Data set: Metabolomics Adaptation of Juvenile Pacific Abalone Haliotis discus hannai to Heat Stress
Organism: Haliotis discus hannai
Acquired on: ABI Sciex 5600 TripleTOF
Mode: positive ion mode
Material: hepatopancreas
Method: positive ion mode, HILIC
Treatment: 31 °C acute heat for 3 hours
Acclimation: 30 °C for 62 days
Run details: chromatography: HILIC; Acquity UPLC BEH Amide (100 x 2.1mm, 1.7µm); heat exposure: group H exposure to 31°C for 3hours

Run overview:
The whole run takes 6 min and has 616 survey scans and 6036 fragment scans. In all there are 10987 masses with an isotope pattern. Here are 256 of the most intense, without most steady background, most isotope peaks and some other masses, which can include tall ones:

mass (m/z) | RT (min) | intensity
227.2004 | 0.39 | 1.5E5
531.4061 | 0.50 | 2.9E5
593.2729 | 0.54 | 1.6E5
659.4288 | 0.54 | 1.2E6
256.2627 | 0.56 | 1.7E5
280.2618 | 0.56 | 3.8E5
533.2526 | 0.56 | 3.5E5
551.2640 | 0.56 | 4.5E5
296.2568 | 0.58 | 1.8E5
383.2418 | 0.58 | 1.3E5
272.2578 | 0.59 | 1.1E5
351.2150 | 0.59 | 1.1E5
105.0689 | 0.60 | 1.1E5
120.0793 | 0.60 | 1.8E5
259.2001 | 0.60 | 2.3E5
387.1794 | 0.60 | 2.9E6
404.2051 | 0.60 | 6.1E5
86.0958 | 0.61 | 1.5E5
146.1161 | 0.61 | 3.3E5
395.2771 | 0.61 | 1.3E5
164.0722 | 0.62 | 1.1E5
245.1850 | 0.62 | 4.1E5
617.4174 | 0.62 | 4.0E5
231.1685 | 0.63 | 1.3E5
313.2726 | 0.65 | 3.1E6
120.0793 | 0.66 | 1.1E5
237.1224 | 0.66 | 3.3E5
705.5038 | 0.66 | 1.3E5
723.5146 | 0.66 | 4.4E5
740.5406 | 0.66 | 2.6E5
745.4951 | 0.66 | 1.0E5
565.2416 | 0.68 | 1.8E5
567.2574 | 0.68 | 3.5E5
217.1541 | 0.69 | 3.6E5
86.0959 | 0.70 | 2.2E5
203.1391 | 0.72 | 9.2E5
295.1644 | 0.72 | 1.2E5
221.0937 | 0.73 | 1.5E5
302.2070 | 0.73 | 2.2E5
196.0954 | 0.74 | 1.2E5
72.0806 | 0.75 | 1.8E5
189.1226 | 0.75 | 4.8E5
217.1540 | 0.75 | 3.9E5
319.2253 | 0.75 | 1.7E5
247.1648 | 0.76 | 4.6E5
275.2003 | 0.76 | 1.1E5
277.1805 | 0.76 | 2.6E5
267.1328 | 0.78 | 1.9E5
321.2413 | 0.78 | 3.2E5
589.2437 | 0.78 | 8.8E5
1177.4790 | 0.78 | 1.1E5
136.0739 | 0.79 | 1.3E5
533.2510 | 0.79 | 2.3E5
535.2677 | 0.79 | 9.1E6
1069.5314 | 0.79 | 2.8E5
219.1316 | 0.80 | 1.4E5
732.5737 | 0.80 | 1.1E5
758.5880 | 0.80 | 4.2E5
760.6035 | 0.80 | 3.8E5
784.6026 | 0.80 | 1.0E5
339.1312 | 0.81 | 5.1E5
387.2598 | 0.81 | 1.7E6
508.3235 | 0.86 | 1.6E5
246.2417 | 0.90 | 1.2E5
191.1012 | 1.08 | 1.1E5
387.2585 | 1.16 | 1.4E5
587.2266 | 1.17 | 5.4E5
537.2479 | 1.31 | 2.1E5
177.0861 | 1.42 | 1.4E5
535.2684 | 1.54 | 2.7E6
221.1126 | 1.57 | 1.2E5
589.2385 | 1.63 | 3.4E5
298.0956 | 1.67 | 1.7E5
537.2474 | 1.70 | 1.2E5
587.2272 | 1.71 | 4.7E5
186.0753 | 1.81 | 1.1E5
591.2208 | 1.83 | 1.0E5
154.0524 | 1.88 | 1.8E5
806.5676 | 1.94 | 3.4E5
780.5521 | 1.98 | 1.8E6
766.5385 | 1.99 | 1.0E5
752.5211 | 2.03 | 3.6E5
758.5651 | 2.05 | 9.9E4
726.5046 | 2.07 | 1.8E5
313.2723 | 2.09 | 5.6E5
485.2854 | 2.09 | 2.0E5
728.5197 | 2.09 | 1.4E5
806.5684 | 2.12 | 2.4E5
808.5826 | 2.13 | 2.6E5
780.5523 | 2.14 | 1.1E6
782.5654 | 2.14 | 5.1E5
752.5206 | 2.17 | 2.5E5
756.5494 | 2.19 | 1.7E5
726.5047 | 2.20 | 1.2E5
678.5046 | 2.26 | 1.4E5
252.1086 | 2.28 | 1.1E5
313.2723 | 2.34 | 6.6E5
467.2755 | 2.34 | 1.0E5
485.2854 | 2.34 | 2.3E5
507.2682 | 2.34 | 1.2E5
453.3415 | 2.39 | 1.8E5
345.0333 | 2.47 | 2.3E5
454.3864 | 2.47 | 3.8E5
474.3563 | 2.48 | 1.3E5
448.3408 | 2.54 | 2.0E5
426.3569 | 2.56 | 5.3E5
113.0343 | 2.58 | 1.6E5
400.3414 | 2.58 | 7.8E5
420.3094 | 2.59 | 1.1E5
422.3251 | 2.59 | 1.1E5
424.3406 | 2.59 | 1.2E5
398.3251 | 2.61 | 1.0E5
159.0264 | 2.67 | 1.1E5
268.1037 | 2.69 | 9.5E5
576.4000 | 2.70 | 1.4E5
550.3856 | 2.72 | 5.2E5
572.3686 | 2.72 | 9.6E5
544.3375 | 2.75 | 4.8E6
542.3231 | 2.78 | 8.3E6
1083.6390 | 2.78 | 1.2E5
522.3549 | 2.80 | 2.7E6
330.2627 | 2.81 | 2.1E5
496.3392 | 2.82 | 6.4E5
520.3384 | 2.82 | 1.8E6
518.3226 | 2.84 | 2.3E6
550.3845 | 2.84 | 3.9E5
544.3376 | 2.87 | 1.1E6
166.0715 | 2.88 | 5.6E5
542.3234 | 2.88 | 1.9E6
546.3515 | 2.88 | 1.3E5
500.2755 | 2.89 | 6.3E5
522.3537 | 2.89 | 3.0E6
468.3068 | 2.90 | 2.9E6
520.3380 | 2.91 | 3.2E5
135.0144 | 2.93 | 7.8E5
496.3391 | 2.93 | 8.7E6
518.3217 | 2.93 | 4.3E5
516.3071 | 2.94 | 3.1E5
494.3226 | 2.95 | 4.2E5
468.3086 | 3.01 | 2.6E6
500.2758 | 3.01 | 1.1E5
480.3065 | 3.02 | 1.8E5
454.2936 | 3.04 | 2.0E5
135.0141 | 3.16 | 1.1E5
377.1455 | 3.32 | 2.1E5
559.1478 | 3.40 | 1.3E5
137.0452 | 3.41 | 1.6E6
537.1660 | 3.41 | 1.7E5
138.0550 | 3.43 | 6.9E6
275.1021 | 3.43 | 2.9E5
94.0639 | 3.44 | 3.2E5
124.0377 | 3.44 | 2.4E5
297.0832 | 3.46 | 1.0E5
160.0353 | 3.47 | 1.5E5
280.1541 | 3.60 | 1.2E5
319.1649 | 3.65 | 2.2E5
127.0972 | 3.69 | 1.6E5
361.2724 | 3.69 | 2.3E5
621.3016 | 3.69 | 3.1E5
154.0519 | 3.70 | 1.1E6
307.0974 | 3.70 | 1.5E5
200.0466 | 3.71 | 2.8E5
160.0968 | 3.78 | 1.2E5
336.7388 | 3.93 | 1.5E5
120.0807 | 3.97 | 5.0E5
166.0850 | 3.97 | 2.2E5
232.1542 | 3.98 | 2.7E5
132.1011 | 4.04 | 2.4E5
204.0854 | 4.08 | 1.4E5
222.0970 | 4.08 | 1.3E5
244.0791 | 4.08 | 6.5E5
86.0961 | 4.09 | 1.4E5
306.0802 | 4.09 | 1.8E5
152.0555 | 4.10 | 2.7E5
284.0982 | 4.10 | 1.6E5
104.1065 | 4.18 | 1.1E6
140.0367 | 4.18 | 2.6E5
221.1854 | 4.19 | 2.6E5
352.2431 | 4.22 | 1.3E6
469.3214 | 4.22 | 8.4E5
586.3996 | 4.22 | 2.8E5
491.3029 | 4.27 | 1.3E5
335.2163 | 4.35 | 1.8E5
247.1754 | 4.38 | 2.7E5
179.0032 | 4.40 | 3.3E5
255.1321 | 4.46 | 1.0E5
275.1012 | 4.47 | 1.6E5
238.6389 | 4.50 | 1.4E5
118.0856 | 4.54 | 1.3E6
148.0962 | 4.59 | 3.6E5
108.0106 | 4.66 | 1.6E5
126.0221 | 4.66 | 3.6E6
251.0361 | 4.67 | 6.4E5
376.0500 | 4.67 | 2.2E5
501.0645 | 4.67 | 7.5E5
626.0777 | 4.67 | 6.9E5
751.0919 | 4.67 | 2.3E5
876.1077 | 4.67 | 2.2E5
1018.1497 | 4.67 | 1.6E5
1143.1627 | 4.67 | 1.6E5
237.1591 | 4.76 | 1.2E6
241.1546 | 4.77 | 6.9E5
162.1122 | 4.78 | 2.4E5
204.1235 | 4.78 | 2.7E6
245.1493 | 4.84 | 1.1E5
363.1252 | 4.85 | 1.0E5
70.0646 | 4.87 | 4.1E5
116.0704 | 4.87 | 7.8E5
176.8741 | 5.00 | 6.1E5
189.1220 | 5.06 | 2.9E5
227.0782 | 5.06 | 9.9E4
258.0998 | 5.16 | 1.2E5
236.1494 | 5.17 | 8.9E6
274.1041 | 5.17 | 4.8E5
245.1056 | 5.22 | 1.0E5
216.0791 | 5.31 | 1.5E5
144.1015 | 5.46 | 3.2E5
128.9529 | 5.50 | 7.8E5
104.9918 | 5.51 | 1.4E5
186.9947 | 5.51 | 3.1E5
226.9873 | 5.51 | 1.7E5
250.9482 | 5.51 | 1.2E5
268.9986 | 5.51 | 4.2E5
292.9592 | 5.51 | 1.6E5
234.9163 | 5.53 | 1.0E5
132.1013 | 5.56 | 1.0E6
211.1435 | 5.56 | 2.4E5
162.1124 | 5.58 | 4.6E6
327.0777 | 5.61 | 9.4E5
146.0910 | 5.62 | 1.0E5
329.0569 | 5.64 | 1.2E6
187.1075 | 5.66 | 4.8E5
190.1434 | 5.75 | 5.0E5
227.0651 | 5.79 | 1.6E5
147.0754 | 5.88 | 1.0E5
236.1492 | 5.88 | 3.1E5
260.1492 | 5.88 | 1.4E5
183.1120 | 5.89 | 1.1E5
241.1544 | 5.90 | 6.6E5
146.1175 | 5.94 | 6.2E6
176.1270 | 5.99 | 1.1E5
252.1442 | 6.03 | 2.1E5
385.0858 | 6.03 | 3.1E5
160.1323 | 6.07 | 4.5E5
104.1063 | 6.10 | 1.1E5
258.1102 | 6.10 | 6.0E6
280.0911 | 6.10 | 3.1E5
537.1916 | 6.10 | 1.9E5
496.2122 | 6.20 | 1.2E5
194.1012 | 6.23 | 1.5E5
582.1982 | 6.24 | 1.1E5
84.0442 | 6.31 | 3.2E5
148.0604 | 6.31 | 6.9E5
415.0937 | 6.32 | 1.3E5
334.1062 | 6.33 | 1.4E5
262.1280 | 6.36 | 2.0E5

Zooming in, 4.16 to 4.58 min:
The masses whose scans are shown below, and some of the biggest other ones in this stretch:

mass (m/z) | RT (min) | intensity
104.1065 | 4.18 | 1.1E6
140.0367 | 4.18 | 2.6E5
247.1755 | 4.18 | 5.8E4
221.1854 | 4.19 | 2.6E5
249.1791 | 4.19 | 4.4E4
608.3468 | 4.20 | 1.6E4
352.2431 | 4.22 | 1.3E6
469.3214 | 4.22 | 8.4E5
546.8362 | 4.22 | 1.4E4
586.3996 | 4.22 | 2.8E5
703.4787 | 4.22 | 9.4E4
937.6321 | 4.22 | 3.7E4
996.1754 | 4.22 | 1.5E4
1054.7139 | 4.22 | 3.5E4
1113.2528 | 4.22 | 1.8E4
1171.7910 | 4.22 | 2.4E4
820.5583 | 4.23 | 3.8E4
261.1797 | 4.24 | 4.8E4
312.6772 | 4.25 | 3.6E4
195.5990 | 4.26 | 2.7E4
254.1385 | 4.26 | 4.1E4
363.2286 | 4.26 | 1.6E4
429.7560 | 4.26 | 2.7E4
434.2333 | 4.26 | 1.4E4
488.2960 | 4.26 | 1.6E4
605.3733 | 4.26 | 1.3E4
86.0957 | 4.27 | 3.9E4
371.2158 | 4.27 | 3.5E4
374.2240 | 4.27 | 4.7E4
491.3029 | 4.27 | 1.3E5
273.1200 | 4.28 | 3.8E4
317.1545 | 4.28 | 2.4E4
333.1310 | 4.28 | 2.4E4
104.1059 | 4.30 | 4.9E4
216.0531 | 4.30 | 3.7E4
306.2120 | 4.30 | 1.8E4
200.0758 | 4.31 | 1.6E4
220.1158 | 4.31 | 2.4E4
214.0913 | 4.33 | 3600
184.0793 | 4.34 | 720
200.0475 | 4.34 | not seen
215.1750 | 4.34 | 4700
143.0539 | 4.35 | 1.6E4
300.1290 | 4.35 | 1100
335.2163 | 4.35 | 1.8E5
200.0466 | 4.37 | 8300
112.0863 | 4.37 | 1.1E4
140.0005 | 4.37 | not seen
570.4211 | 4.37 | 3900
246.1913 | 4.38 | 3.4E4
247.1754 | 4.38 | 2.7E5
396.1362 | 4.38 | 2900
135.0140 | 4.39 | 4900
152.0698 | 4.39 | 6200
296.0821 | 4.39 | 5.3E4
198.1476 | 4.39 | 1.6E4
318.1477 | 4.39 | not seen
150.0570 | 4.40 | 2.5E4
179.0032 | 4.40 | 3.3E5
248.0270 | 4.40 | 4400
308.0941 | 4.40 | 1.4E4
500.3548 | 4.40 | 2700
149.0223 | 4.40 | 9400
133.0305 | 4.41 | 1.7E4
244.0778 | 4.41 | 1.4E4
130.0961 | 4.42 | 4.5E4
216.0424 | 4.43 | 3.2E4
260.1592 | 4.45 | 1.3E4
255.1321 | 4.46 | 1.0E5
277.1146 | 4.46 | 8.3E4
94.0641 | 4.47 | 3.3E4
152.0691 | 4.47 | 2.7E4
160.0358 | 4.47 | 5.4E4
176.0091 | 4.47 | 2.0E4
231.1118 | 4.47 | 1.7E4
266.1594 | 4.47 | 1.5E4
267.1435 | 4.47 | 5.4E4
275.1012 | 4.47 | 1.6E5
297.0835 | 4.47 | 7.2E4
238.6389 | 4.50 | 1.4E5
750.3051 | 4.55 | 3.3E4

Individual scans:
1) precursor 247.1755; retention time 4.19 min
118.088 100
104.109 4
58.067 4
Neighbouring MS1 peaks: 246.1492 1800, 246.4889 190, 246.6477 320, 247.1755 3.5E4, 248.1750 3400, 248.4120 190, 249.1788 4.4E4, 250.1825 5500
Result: Formula candidates: C10H23N4O3+, score 0.31.

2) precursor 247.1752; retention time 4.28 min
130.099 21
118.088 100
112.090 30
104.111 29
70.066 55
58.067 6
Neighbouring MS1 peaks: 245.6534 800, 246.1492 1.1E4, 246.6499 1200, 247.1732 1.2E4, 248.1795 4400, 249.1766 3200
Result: No annotation.

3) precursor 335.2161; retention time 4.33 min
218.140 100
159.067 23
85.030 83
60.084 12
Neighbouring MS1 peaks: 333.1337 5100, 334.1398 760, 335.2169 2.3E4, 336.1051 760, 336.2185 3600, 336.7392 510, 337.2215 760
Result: Formula candidates: C15H31N2O6+, score 0.77. The first would be C15H30N2O6 as [M+H]+. Assuming C15H31N2O6+: fragment formulas: 218.140 C10H20NO4+, 159.067 C7H11O4+, 85.030 C4H5O2+.

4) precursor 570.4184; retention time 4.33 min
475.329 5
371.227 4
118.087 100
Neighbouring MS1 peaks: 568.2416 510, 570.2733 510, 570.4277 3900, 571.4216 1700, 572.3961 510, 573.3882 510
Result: Formula candidates: C28H60NO10+, score 0.14. Small ions: 118.087 C5H12NO2+.

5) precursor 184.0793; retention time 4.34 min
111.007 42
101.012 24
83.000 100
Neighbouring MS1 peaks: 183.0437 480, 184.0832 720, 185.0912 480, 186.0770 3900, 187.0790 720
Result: Formula candidates: C5H14NO6+, score 0.15.

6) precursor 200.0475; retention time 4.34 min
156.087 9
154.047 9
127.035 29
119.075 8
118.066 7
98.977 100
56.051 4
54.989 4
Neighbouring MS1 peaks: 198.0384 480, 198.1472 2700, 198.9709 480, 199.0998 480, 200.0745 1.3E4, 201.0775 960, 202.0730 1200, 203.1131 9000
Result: Tentative composition C9H11ClNO2+. The call may need more than this one scan. Much of the strong signal is not assigned to this ion.

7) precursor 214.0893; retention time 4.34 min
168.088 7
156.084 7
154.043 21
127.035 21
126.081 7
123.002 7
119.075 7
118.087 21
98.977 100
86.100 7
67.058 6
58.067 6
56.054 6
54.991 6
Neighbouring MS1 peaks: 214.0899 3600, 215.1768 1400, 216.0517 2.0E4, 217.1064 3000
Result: Tentative composition C10H16NO2S+.
Fragment ions:
58.067 C3H8N+
118.087 C5H12NO2+

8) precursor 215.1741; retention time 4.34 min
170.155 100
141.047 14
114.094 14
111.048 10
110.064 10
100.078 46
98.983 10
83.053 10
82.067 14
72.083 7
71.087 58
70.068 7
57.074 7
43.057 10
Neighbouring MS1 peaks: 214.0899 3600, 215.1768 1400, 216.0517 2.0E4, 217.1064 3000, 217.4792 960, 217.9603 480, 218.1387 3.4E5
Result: [M+H]+ of C11H22N2O2; a weak lead is N'-pentylhexanediamide, CCCCCNC(=O)CCCCC(N)=O or something close to it. Class: Fatty Acyls.
Structure candidates for C11H22N2O2 [M+H]+, most likely first:
42% N'-pentylhexanediamide, CCCCCNC(=O)CCCCC(N)=O
58% not listed
Fragment ions:
71.087 C5H11+
72.083 C4H10N+
82.067 C5H8N+
100.078 C5H10NO+
170.155 C10H20NO+

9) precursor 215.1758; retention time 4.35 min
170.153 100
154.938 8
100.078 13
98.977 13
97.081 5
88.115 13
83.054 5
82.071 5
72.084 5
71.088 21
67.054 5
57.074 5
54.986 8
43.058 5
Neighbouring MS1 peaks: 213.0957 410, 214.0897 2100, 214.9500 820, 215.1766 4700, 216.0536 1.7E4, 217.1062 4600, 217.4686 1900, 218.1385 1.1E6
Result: Small ions: 100.078 C5H10NO+, 71.088 C5H11+.

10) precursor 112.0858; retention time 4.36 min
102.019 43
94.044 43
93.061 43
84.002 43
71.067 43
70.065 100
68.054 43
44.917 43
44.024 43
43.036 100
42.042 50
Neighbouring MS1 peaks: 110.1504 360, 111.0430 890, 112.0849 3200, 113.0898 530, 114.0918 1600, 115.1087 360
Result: Composition C5H10N3+; not identified further. A better scan would help confirm this. Much of the strong signal is not assigned to this ion.

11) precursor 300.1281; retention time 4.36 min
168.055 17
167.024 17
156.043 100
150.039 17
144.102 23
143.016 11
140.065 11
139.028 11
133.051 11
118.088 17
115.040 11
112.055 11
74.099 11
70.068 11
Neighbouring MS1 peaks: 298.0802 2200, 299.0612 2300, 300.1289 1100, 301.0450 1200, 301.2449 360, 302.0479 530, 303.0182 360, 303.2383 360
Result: Small ions: 118.088 C5H12NO2+.

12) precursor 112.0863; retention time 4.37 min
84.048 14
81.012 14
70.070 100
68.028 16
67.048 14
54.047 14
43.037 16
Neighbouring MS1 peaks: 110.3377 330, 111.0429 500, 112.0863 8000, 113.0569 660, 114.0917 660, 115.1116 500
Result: Tentative composition C5H10N3+. Much of the strong signal is not assigned to this ion.

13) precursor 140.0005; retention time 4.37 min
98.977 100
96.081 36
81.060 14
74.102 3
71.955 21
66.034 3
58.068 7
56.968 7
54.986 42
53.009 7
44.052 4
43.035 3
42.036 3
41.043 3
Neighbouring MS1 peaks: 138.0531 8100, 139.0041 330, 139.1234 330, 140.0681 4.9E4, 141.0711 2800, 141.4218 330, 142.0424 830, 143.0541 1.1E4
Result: Likely inorganic or metal-containing ion.

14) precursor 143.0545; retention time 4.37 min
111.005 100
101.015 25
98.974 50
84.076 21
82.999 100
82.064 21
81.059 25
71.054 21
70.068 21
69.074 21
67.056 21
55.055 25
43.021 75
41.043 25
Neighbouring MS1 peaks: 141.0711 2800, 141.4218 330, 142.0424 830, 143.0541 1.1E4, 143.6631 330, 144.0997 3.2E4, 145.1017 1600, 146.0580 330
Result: Small ions: 55.055 C4H7+.

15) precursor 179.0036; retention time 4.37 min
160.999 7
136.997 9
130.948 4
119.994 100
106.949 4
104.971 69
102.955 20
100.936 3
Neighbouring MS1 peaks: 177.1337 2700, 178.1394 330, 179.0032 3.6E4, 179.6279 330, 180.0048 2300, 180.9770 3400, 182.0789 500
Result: Likely inorganic or metal-containing ion.

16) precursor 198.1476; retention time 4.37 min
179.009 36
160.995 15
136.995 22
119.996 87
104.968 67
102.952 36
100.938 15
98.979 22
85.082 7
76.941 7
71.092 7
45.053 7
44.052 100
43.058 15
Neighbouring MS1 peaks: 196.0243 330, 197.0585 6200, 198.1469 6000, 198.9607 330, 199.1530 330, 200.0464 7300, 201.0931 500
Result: Tentative composition C11H20NO2+. A better scan would help confirm this. Much of the strong signal is not assigned to this ion.

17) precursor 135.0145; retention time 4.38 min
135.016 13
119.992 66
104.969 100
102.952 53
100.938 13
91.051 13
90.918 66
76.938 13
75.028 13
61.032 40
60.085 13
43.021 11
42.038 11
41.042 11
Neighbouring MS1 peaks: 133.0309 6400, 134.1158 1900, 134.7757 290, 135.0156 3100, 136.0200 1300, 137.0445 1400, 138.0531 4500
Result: Likely inorganic or metal-containing ion.

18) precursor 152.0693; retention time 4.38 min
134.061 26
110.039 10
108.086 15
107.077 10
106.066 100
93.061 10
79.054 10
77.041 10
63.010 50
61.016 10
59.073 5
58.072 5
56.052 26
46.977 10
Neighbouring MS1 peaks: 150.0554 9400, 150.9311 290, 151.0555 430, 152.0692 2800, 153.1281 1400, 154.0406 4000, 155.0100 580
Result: Composition C8H10NO2+; not identified further.
Fragment ions:
79.054 C6H7+
106.066 C7H8N+
134.061 C8H8NO+

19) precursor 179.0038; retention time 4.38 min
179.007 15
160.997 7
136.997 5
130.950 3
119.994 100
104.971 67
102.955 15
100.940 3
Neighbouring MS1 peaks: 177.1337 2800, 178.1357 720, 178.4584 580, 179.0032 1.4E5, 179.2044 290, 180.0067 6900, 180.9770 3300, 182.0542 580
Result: Likely inorganic or metal-containing ion.

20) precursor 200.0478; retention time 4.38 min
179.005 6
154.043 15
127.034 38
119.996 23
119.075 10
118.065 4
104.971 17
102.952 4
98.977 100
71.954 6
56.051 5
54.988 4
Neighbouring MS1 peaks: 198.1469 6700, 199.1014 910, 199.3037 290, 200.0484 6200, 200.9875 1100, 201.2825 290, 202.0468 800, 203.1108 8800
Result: Formula candidates: C7H10N3O2S+, score 0.50. Mass differences fit CH2O2 to 154.043. Small ions: 56.051 C3H6N+.

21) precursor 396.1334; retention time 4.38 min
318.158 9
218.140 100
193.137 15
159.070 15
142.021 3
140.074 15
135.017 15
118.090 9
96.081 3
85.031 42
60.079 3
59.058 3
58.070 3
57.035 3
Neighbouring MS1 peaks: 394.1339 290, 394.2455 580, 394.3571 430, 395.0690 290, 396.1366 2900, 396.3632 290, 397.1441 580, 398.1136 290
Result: No confident match or formula.

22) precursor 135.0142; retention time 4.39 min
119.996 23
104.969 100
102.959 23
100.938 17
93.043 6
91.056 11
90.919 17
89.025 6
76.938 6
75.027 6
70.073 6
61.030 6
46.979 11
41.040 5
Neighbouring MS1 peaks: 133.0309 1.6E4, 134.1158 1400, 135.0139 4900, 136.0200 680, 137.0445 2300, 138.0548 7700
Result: Likely inorganic or metal-containing ion.

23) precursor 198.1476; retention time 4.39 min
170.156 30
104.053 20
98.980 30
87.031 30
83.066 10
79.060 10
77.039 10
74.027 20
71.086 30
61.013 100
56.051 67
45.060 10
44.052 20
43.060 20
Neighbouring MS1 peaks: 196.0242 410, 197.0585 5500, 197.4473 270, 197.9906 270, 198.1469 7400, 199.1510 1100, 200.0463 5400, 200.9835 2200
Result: Tentative composition C11H20NO2+. A better scan would help confirm this. Much of the strong signal is not assigned to this ion.

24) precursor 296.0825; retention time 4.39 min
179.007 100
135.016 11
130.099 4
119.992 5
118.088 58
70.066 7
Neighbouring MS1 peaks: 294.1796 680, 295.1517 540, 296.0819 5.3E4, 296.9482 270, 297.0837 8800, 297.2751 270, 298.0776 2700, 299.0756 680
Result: Small ions: 118.088 C5H12NO2+, 70.066 C4H8N+.

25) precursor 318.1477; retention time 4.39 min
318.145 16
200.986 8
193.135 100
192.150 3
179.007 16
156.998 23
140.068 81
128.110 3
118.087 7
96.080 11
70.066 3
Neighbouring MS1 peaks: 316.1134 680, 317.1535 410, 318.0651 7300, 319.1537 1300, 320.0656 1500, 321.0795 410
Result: Formula candidates: C13H24N3O4S+, score 0.10. Small ions: 118.087 C5H12NO2+.

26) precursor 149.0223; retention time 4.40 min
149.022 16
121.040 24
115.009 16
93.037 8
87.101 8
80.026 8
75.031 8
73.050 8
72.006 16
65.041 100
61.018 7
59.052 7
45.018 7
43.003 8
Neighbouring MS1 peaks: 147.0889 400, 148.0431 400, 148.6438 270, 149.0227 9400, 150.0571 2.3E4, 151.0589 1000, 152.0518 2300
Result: Composition C8H5O3+; not identified further. Much of the strong signal is not assigned to this ion.

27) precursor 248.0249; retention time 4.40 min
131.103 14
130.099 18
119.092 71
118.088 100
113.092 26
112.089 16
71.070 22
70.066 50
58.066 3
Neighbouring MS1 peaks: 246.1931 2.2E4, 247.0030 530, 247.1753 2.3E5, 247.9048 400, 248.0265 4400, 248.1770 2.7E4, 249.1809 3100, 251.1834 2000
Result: Small ions: 70.066 C4H8N+. The spectrum may be mixed.

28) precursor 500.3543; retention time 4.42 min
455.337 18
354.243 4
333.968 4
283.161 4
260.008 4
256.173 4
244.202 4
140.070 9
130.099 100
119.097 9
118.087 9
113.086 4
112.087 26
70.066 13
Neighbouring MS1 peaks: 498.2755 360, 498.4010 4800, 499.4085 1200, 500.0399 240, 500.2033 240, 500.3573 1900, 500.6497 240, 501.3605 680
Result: Mass differences fit CH3NO to 455.337. Small ions: 118.087 C5H12NO2+, 70.066 C4H8N+.

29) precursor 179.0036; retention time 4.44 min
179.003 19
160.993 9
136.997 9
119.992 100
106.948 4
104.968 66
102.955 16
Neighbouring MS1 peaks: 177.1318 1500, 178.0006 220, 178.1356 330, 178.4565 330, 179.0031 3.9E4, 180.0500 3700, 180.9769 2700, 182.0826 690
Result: Likely inorganic or metal-containing ion.

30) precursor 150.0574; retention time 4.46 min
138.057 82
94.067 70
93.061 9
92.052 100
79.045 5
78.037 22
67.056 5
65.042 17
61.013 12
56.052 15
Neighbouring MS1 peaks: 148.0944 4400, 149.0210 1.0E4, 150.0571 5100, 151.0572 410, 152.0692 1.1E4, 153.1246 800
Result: Tentative composition C5H12NO2S+. The call may need more than this one scan. Much of the strong signal is not assigned to this ion.

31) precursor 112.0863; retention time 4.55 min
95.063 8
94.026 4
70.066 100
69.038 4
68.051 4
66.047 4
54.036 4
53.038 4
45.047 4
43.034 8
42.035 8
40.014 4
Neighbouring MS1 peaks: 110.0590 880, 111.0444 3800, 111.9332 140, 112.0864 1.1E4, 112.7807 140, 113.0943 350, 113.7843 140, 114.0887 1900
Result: Composition C5H10N3+; not identified further.
Fragment ions:
42.035 C2H4N+
68.051 C4H6N+
70.066 C4H8N+

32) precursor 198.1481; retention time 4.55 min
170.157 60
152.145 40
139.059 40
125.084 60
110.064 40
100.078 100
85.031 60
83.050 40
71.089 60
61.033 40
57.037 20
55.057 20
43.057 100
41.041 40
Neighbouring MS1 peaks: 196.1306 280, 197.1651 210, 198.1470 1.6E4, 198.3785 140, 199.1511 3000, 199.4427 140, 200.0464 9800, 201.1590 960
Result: Tentative composition C11H20NO2+. Much of the strong signal is not assigned to this ion.

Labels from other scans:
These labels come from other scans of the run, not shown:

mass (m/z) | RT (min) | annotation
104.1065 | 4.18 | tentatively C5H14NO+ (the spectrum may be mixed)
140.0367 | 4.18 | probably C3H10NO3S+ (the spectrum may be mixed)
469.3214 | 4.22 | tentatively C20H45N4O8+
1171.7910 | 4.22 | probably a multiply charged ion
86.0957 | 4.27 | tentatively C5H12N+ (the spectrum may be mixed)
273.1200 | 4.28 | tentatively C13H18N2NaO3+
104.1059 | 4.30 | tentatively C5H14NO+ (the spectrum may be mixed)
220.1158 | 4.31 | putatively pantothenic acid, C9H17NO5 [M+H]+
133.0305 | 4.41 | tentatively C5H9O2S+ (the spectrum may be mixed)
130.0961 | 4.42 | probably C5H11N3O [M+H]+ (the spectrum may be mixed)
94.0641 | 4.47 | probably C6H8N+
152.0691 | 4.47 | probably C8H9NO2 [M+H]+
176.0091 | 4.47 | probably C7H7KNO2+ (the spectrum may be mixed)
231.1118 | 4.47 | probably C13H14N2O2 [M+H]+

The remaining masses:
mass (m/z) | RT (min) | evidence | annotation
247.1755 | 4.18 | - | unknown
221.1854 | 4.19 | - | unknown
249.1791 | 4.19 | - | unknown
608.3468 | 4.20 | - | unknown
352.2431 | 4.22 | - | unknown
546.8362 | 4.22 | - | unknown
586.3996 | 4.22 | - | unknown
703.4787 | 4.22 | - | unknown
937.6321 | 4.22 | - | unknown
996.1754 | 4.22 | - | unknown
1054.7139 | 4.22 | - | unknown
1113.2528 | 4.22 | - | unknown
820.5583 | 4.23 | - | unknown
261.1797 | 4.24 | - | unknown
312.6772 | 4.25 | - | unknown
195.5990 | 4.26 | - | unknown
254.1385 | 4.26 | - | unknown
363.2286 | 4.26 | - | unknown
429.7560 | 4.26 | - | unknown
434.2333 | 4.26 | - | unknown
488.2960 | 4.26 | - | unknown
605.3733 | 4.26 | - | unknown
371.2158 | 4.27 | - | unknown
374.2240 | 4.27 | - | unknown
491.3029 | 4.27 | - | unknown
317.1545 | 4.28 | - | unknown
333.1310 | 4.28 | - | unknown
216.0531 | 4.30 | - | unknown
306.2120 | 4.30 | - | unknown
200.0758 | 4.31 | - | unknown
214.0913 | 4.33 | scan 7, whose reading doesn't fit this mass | unknown
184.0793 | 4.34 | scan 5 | unknown
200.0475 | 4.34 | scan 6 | tentatively C9H11ClNO2+ (the spectrum may be mixed) (not in the survey scan, so doubtful)
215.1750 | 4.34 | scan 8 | tentatively N'-pentylhexanediamide or an isomer, C11H22N2O2 [M+H]+
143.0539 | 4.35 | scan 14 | unknown
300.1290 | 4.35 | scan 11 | unknown
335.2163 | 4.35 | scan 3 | unknown
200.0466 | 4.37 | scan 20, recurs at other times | unknown (perhaps background, or a peak's tail)
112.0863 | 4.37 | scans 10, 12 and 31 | probably C5H10N3+ (the spectrum may be mixed)
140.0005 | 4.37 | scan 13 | probably an inorganic or metal-containing ion (not in the survey scan, so doubtful)
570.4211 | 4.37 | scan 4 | unknown
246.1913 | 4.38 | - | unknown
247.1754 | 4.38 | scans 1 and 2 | unknown
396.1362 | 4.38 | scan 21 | unknown
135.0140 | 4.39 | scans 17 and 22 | probably an inorganic or metal-containing ion
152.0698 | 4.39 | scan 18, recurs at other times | C8H10NO2+ (perhaps background, or a peak's tail)
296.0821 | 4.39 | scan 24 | unknown
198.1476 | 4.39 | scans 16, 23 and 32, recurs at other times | tentatively C11H20NO2+ (the spectrum may be mixed) (perhaps background, or a peak's tail)
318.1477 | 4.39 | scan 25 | unknown
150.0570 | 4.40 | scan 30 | tentatively C5H12NO2S+ (the spectrum may be mixed)
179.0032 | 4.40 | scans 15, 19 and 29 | probably an inorganic or metal-containing ion
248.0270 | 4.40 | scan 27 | unknown
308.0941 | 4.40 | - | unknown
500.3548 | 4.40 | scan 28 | unknown
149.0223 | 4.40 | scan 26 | probably C8H5O3+ (the spectrum may be mixed)
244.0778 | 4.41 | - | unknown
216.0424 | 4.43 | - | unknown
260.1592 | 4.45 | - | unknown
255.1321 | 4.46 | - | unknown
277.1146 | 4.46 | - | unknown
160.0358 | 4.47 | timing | probably [M+Na]+ of the molecule that gives 176.0091 (C7H7NO2)
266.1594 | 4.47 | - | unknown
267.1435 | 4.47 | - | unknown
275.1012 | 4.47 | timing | probably [2M+H]+ of the molecule that gives 176.0091 (C7H7NO2)
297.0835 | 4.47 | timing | probably [2M+Na]+ of the molecule that gives 176.0091 (C7H7NO2)
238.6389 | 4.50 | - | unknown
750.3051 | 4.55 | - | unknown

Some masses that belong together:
- At 4.47 min, 4 masses probably come from one molecule, C7H7NO2: 176.0091 [M+K]+, 160.0358 [M+Na]+, 275.1012 [2M+H]+ and 297.0835 [2M+Na]+.